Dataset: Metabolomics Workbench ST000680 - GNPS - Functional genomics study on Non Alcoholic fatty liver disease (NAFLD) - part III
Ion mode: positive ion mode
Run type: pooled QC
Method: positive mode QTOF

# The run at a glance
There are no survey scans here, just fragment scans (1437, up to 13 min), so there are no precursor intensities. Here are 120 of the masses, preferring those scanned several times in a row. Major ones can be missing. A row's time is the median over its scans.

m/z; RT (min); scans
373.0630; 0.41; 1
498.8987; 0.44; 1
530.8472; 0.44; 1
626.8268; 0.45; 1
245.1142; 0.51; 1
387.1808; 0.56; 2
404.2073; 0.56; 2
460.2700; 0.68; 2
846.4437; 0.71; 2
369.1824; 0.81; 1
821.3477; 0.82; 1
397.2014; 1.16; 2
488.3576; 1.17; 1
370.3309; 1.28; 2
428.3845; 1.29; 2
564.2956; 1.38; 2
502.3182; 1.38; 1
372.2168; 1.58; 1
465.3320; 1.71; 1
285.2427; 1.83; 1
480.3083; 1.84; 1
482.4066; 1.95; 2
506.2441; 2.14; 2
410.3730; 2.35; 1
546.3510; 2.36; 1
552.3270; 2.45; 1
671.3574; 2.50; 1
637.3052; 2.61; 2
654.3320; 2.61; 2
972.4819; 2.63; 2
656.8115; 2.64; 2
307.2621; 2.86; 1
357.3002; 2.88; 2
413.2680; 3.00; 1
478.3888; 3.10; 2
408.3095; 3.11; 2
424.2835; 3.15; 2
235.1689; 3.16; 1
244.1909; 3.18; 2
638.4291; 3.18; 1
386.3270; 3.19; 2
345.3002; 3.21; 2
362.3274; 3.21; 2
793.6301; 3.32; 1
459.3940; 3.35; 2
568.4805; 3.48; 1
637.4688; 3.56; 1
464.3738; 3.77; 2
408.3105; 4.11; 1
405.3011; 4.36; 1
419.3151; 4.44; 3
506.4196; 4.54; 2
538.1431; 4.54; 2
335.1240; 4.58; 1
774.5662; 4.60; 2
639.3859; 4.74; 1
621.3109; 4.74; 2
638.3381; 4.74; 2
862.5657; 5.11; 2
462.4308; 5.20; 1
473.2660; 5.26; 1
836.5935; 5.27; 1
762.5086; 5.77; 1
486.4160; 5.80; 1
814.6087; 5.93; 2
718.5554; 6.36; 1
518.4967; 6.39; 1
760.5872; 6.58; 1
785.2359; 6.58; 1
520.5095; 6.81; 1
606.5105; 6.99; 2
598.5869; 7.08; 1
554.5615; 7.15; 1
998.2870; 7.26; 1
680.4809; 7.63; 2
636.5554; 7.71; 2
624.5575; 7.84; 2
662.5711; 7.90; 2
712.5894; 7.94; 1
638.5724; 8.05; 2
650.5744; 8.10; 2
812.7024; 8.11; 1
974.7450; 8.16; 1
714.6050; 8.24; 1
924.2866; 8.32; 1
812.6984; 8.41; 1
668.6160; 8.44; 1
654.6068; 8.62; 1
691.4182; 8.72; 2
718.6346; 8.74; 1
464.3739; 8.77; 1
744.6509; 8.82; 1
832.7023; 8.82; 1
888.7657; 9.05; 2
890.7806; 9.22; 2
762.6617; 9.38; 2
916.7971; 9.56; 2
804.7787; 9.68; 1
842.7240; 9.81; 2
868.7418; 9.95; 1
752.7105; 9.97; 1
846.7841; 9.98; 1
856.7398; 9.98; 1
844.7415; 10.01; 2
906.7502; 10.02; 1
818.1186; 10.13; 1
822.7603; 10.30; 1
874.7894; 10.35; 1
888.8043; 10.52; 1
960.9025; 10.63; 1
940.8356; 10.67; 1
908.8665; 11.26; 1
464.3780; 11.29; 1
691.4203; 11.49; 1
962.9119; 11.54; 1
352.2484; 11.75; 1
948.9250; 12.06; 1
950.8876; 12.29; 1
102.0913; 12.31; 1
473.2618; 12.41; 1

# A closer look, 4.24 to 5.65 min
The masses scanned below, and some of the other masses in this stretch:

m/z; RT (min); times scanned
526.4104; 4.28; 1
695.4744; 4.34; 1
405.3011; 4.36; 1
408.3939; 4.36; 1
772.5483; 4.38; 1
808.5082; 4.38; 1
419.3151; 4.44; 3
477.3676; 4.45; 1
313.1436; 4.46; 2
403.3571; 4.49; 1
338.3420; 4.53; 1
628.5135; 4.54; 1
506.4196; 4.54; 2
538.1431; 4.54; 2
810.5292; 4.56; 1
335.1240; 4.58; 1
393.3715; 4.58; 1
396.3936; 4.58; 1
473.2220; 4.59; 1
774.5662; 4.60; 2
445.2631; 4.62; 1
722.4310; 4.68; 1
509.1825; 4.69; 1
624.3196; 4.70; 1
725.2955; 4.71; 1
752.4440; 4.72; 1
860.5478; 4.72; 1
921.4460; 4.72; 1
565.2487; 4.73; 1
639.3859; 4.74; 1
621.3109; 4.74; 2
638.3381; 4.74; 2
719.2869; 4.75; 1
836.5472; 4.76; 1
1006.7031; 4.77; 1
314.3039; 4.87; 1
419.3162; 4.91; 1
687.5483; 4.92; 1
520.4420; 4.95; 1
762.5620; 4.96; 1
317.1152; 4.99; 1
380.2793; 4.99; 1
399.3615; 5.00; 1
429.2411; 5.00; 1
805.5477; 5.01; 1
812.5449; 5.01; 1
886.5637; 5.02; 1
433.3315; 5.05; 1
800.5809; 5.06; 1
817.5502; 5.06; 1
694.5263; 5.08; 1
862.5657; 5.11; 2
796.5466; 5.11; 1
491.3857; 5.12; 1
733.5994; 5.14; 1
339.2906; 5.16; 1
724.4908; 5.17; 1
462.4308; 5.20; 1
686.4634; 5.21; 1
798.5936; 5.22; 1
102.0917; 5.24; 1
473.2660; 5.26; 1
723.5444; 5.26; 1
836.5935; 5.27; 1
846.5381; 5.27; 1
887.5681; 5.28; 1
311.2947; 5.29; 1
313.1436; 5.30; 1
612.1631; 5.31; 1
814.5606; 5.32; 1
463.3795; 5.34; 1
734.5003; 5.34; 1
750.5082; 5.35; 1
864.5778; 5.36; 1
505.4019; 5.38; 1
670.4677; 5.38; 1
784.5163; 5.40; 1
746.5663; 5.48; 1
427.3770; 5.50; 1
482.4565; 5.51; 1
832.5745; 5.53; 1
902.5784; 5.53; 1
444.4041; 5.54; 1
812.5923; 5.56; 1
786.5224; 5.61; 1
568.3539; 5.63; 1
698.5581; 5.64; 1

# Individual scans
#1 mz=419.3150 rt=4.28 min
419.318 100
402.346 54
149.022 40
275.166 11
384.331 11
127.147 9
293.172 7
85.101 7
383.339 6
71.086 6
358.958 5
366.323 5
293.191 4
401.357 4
Ion C26H43O4+, likely [M+H]+ of C26H42O4; structure open.

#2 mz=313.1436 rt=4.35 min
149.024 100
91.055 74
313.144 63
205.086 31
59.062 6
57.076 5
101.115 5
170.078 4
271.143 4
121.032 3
Likely Benzyl butyl phthalate, CCCCOC(=O)c1ccccc1C(=O)OCc1ccccc1 or a close isomer (C19H20O4, [M+H]+). Confidence 0.81.
Possible structures for C19H20O4 [M+H]+ (probability): Benzyl butyl phthalate, CCCCOC(=O)c1ccccc1C(=O)OCc1ccccc1, p=0.45 | other, p=0.55
Assigned peaks: 313.144: C19H21O4+ (precursor) | 205.086: C12H13O3+ (C7H8O lost) | 149.024: C8H5O3+ (C11H16O lost) | 91.055: C7H7+

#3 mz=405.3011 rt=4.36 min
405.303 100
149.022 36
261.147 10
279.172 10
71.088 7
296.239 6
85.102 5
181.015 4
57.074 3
Best ion formula, uncertain: C25H41O4+. This scan alone may not settle the call.

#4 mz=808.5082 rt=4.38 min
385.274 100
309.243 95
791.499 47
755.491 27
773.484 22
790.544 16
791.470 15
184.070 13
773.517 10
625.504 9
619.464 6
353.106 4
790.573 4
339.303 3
Best ion formula, uncertain: C44H75NO10P+.
Assigned peaks: 755.491: C41H72O10P+ (C3H3N lost) | 625.504: C37H69O7+ (C7H6NO3P lost) | 309.243: C19H33O3+

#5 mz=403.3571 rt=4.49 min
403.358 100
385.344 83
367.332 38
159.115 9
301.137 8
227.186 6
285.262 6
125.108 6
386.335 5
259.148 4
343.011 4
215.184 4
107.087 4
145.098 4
Ion C27H47O2+, likely [M+H]+ of C27H46O2; structure open. Confidence 0.79. Likely class: Steroids and steroid derivatives. This scan alone may not settle the call.
Assigned peaks: 403.358: C27H47O2+ (precursor) | 385.344: C27H45O+ (H2O lost)

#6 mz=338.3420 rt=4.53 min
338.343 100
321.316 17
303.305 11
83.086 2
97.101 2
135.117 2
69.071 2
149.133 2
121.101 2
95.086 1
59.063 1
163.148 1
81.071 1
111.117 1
Composition C22H44NO+; not identified further. Confidence 1.00. Likely class: Fatty Acyls.
Assigned peaks: 338.343: C22H44NO+ (precursor) | 321.316: C22H41O+ (NH3 lost) | 303.305: C22H39+ (H2O + NH3 lost) | 163.148: C12H19+ | 149.133: C11H17+ | 135.117: C10H15+ | 121.101: C9H13+ | 111.117: C8H15+ | 97.101: C7H13+ | 95.086: C7H11+ | 83.086: C6H11+

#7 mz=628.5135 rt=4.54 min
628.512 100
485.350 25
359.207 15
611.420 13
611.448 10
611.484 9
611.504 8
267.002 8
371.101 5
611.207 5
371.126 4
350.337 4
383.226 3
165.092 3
Mass differences fit NH3 to 611.484. By mass alone: 165.092 C10H13O2+.

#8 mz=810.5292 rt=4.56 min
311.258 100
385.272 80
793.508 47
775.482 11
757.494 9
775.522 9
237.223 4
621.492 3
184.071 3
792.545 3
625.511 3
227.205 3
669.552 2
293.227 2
Ion C44H77NO10P+, likely [M+NH4]+ of C44H73O10P; structure open. Confidence 0.97.
Assigned peaks: 311.258: C19H35O3+

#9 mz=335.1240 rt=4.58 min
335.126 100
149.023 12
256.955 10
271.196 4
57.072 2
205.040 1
Best ion formula, uncertain: C19H20NaO4+. This ion alone may not settle the call.

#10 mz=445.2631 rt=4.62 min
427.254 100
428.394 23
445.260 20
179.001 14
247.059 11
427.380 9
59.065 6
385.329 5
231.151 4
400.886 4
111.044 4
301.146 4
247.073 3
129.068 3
Mass differences fit H2O to 427.254. Ranked ion formulas (unconfirmed): C26H38ClN2O2+ 0.29.

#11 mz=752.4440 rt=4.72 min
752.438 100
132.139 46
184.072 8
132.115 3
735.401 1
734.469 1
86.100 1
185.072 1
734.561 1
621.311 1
By mass alone: 132.139 C7H18NO+. Ranked ion formulas (unconfirmed): C36H66NO15+ 0.16.

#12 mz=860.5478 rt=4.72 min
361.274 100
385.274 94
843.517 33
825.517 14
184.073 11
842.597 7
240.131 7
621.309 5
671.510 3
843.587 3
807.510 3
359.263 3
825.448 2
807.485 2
Best ion formula, uncertain: C48H79NO10P+.
Assigned peaks: 843.517: C48H76O10P+ (NH3 lost) | 361.274: C23H37O3+ | 184.073: C5H15NO4P+

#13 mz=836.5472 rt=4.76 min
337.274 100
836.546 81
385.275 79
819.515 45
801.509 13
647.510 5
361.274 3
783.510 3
Ion C46H79NO10P+, likely [M+NH4]+ of C46H75O10P; structure open. Confidence 0.98.
Assigned peaks: 836.546: C46H79NO10P+ (precursor) | 819.515: C46H76O10P+ (NH3 lost) | 801.509: C46H74O9P+ (H2O + NH3 lost) | 385.275: C25H37O3+ | 337.274: C21H37O3+

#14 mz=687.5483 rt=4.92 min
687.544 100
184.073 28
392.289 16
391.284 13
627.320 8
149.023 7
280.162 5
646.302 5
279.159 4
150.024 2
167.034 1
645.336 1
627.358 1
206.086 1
Fragments are those of a sphingomyelin. Mass fits SM 33:2;O2, C38H75N2O6P, as [M+H]+.
Assigned peaks: 687.544: C38H76N2O6P+ (precursor) | 184.073: C5H15NO4P+ | 149.023: C8H5O3+

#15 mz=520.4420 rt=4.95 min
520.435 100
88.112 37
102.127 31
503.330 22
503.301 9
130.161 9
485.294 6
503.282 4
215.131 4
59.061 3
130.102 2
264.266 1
By mass alone: 102.127 C6H16N+, 88.112 C5H14N+, 59.061 C2H7N2+.

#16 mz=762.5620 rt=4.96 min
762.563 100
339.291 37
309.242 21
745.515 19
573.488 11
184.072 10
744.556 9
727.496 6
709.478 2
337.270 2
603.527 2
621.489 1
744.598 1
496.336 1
Tentatively the lipid PS O-35:1 (C41H80NO9P, [M+H]+). Confidence 0.63.
Assigned peaks: 762.563: C41H81NO9P+ (precursor) | 744.556: C41H79NO8P+ (H2O lost) | 339.291: C21H39O3+ | 309.242: C19H33O3+

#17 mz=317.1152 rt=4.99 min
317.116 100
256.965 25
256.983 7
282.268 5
Best ion formula, uncertain: C16H22KO4+. This ion alone may not settle the call.

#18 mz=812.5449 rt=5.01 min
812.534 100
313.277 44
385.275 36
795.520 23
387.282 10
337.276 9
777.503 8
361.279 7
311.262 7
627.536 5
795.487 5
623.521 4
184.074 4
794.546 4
Composition C44H79NO10P+; not identified further. Confidence 0.99.
Assigned peaks: 795.520: C44H76O10P+ (NH3 lost) | 777.503: C44H74O9P+ (H2O + NH3 lost) | 627.536: C41H71O4+ (C3H8NO6P lost) | 385.275: C25H37O3+ | 361.279: C26H35N+• | 313.277: C22H35N+• | 311.262: C22H33N+• | 184.074: C5H15NO4P+

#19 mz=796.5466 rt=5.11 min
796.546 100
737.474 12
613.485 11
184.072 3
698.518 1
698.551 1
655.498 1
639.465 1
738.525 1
Lipid PC 34:2;O (C42H80NO9P, [M+Na]+); chains and positions are not fixed. Confidence 0.91.
Assigned peaks: 796.546: C42H80NNaO9P+ (precursor) | 737.474: C39H71NaO9P+ (C3H9N lost) | 639.465: C40H63O6+

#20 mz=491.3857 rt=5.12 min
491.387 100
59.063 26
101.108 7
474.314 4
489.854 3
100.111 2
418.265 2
By mass alone: 101.108 C5H13N2+, 100.111 C6H14N+.

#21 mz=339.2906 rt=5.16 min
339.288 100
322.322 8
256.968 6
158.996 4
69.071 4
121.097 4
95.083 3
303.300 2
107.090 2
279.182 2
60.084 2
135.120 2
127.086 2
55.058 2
Composition C21H39O3+; not identified further.

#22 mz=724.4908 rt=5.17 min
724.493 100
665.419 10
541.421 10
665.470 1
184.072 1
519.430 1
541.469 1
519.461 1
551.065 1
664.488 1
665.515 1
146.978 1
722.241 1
Ion C38H72NNaO8P+, likely [M+Na]+ of C38H72NO8P; structure open. Confidence 0.96. Likely class: Glycerophospholipids.
Assigned peaks: 724.493: C38H72NNaO8P+ (precursor) | 665.419: C35H63NaO8P+ (C3H9N lost)

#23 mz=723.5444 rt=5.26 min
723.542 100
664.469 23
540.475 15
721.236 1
Ion C39H77N2NaO6P+, likely [M+Na]+ of C39H77N2O6P; structure open. Confidence 0.97.
Assigned peaks: 723.542: C39H77N2NaO6P+ (precursor) | 664.469: C36H68NNaO6P+ (C3H9N lost)

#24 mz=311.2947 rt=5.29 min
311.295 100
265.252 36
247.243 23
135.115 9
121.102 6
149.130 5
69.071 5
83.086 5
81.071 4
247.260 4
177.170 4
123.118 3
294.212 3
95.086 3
Ion C20H39O2+, likely [M+H]+ of C20H38O2; structure open. Confidence 0.93.
Assigned peaks: 311.295: C20H39O2+ (precursor) | 265.252: C18H33O+ (C2H6O lost) | 247.243: C18H31+ | 121.102: C9H13+ | 95.086: C7H11+ | 83.086: C6H11+ | 81.071: C6H9+ | 69.071: C5H9+

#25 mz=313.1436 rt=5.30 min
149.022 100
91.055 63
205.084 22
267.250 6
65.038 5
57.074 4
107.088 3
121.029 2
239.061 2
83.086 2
By mass alone: 91.055 C7H7+. Ranked ion formulas (unconfirmed): C14H22ClN4O2+ 0.08.

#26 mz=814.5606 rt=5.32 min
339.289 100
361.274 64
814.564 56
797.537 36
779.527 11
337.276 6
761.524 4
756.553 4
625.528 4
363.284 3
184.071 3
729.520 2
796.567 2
Ion C44H81NO10P+, likely [M+NH4]+ of C44H77O10P; structure open. Confidence 0.99.
Assigned peaks: 814.564: C44H81NO10P+ (precursor) | 797.537: C44H78O10P+ (NH3 lost) | 779.527: C44H76O9P+ (H2O + NH3 lost) | 361.274: C23H37O3+ | 339.289: C21H39O3+

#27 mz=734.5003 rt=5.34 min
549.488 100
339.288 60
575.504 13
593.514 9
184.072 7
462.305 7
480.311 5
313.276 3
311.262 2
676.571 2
Lipid: PS 32:1 (C38H72NO10P, [M+H]+).
Assigned peaks: 593.514: C37H69O5+ (CH4NO5P lost) | 575.504: C37H67O4+ (CH6NO6P lost) | 549.488: C35H65O4+ (C3H8NO6P lost) | 480.311: C23H47NO7P+ | 339.288: C21H39O3+

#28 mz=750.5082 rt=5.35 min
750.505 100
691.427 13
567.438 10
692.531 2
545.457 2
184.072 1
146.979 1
Ion C40H74NNaO8P+, likely [M+Na]+ of C40H74NO8P; structure open. Confidence 0.98. Likely class: Glycerophospholipids.
Assigned peaks: 750.505: C40H74NNaO8P+ (precursor) | 691.427: C37H65NaO8P+ (C3H9N lost)

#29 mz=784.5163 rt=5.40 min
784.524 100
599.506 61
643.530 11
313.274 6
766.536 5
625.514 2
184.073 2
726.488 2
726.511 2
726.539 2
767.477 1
[M+H]+ of PS 36:4, C42H74NO10P (rule-based lipid annotation). Sum composition; the individual chains are not resolved.
Assigned peaks: 643.530: C41H71O5+ (CH4NO5P lost) | 599.506: C39H67O4+ (C3H8NO6P lost) | 313.274: C19H37O3+

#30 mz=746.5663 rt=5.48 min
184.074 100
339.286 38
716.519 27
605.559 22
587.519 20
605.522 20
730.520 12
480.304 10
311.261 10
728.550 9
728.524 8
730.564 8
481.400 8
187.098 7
Ion C41H81NO8P+, likely [M+H]+ of C41H80NO8P; structure open. Confidence 0.74.
Assigned peaks: 716.519: C39H75NO8P+ (C2H6 lost) | 481.400: C26H58O5P+ | 187.098: C9H15O4+ | 184.074: C5H15NO4P+

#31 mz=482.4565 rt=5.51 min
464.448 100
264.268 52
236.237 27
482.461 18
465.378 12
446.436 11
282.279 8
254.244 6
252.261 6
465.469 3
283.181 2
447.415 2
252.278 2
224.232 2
Cer 30:1;O2, C30H59NO3, [M+H]+; ceramide by its class-specific fragments. Only the total of carbons and double bonds is known.
Assigned peaks: 482.461: C30H60NO3+ (precursor) | 464.448: C30H58NO2+ (H2O lost) | 446.436: C30H56NO+ (2 H2O lost) | 282.279: C18H36NO+ | 264.268: C18H34N+ | 236.237: C16H30N+

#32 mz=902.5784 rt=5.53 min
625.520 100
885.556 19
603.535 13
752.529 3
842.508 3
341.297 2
Fragments are those of a phosphatidylinositol. Mass fits PI 38:5, C47H81O13P, as [M+NH4]+.
Assigned peaks: 603.535: C39H71O4+

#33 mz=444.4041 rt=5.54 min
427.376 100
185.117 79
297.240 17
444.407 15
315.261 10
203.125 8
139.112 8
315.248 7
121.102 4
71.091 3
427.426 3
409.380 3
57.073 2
Ion C26H54NO4+, likely [M+NH4]+ of C26H50O4; structure open. Confidence 1.00.
Assigned peaks: 444.407: C26H54NO4+ (precursor) | 427.376: C26H51O4+ (NH3 lost) | 185.117: C10H17O3+ | 139.112: C9H15O+

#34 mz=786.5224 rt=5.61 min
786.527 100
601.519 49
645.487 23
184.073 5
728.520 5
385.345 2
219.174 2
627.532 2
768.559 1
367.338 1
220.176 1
Lipid PS 36:3 (C42H76NO10P, [M+H]+); chains and positions are not fixed. Confidence 0.99.
Assigned peaks: 786.527: C42H77NO10P+ (precursor) | 728.520: C40H75NO8P+ (C2H2O2 lost) | 645.487: C36H70O7P+ (C6H7NO3 lost) | 601.519: C39H69O4+ (C3H8NO6P lost) | 385.345: C27H45O+ | 184.073: C5H15NO4P+

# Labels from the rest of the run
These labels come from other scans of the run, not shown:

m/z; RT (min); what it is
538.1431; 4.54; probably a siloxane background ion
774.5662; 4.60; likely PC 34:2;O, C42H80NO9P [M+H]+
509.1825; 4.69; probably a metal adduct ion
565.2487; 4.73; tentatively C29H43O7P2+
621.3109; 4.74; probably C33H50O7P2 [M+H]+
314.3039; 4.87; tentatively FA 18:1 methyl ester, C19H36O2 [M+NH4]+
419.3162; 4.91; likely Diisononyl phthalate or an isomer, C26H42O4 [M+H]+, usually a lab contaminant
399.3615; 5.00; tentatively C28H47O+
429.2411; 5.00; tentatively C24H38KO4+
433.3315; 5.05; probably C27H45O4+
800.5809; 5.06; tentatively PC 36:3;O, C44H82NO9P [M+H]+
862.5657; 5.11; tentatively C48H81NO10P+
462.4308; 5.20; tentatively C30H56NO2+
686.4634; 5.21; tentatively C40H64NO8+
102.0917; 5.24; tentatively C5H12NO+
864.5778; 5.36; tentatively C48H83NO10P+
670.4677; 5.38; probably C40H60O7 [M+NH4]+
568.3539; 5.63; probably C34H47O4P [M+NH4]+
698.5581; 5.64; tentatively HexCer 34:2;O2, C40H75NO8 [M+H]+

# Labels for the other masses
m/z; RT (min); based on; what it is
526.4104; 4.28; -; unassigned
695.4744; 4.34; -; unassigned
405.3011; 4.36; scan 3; tentatively C25H41O4+
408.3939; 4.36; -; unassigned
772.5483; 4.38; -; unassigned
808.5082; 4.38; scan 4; tentatively C44H75NO10P+
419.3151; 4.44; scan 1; probably C26H42O4 [M+H]+
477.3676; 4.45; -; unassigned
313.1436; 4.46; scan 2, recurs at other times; likely Benzyl butyl phthalate or an isomer, C19H20O4 [M+H]+, usually a lab contaminant (perhaps background, or a peak's tail)
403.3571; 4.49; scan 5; probably C27H46O2 [M+H]+
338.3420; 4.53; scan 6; C22H44NO+
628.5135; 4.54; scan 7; unassigned
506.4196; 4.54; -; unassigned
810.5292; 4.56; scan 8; probably C44H73O10P [M+NH4]+
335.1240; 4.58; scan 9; tentatively C19H20NaO4+
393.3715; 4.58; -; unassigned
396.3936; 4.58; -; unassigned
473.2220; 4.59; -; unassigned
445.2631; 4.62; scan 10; unassigned
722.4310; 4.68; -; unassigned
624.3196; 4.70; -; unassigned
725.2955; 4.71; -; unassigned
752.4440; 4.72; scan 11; unassigned
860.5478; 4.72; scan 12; tentatively C48H79NO10P+
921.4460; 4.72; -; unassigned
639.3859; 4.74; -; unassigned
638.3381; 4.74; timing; probably [M+NH4]+ of the molecule that gives 621.3109 (C33H50O7P2)
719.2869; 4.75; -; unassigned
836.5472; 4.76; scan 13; probably C46H75O10P [M+NH4]+
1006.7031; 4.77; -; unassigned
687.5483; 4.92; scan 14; SM 33:2;O2, C38H75N2O6P [M+H]+
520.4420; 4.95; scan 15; unassigned
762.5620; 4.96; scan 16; tentatively PS O-35:1, C41H80NO9P [M+H]+
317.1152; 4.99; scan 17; tentatively C16H22KO4+
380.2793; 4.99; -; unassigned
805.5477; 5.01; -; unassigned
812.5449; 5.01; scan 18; C44H79NO10P+
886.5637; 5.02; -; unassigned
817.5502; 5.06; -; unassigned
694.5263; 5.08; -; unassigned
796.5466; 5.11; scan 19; PC 34:2;O, C42H80NO9P [M+Na]+
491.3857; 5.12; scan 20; unassigned
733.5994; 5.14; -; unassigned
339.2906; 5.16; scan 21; probably C21H39O3+
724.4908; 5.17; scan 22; probably C38H72NO8P [M+Na]+
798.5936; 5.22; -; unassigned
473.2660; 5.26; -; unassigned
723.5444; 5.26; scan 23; probably C39H77N2O6P [M+Na]+
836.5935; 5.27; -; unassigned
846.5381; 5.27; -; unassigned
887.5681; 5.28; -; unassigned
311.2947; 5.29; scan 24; probably C20H38O2 [M+H]+
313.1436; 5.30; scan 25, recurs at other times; unassigned (perhaps background, or a peak's tail)
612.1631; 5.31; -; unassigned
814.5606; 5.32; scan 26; probably C44H77O10P [M+NH4]+
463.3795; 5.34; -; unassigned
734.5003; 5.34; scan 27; PS 32:1, C38H72NO10P [M+H]+
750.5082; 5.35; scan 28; probably C40H74NO8P [M+Na]+
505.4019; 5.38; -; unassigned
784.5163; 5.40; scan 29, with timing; PS 36:4, C42H74NO10P [M+H]+, though it may just be [M+K]+ of the molecule that gives 746.5663 (C41H80NO8P)
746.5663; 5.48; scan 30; probably C41H80NO8P [M+H]+
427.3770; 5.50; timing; probably [M+H]+ of the molecule that gives 444.4041 (C26H50O4)
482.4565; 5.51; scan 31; Cer 30:1;O2, C30H59NO3 [M+H]+
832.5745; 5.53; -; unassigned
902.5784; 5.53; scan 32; PI 38:5, C47H81O13P [M+NH4]+
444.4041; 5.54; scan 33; probably C26H50O4 [M+NH4]+
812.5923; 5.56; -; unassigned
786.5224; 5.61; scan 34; PS 36:3, C42H76NO10P [M+H]+

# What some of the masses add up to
- At 4.74 min, 2 masses probably come from one molecule, C33H50O7P2: 621.3109 [M+H]+ and 638.3381 [M+NH4]+.
- At 5.54 min, 2 masses probably come from one molecule, C26H50O4: 444.4041 [M+NH4]+ and 427.3770 [M+H]+.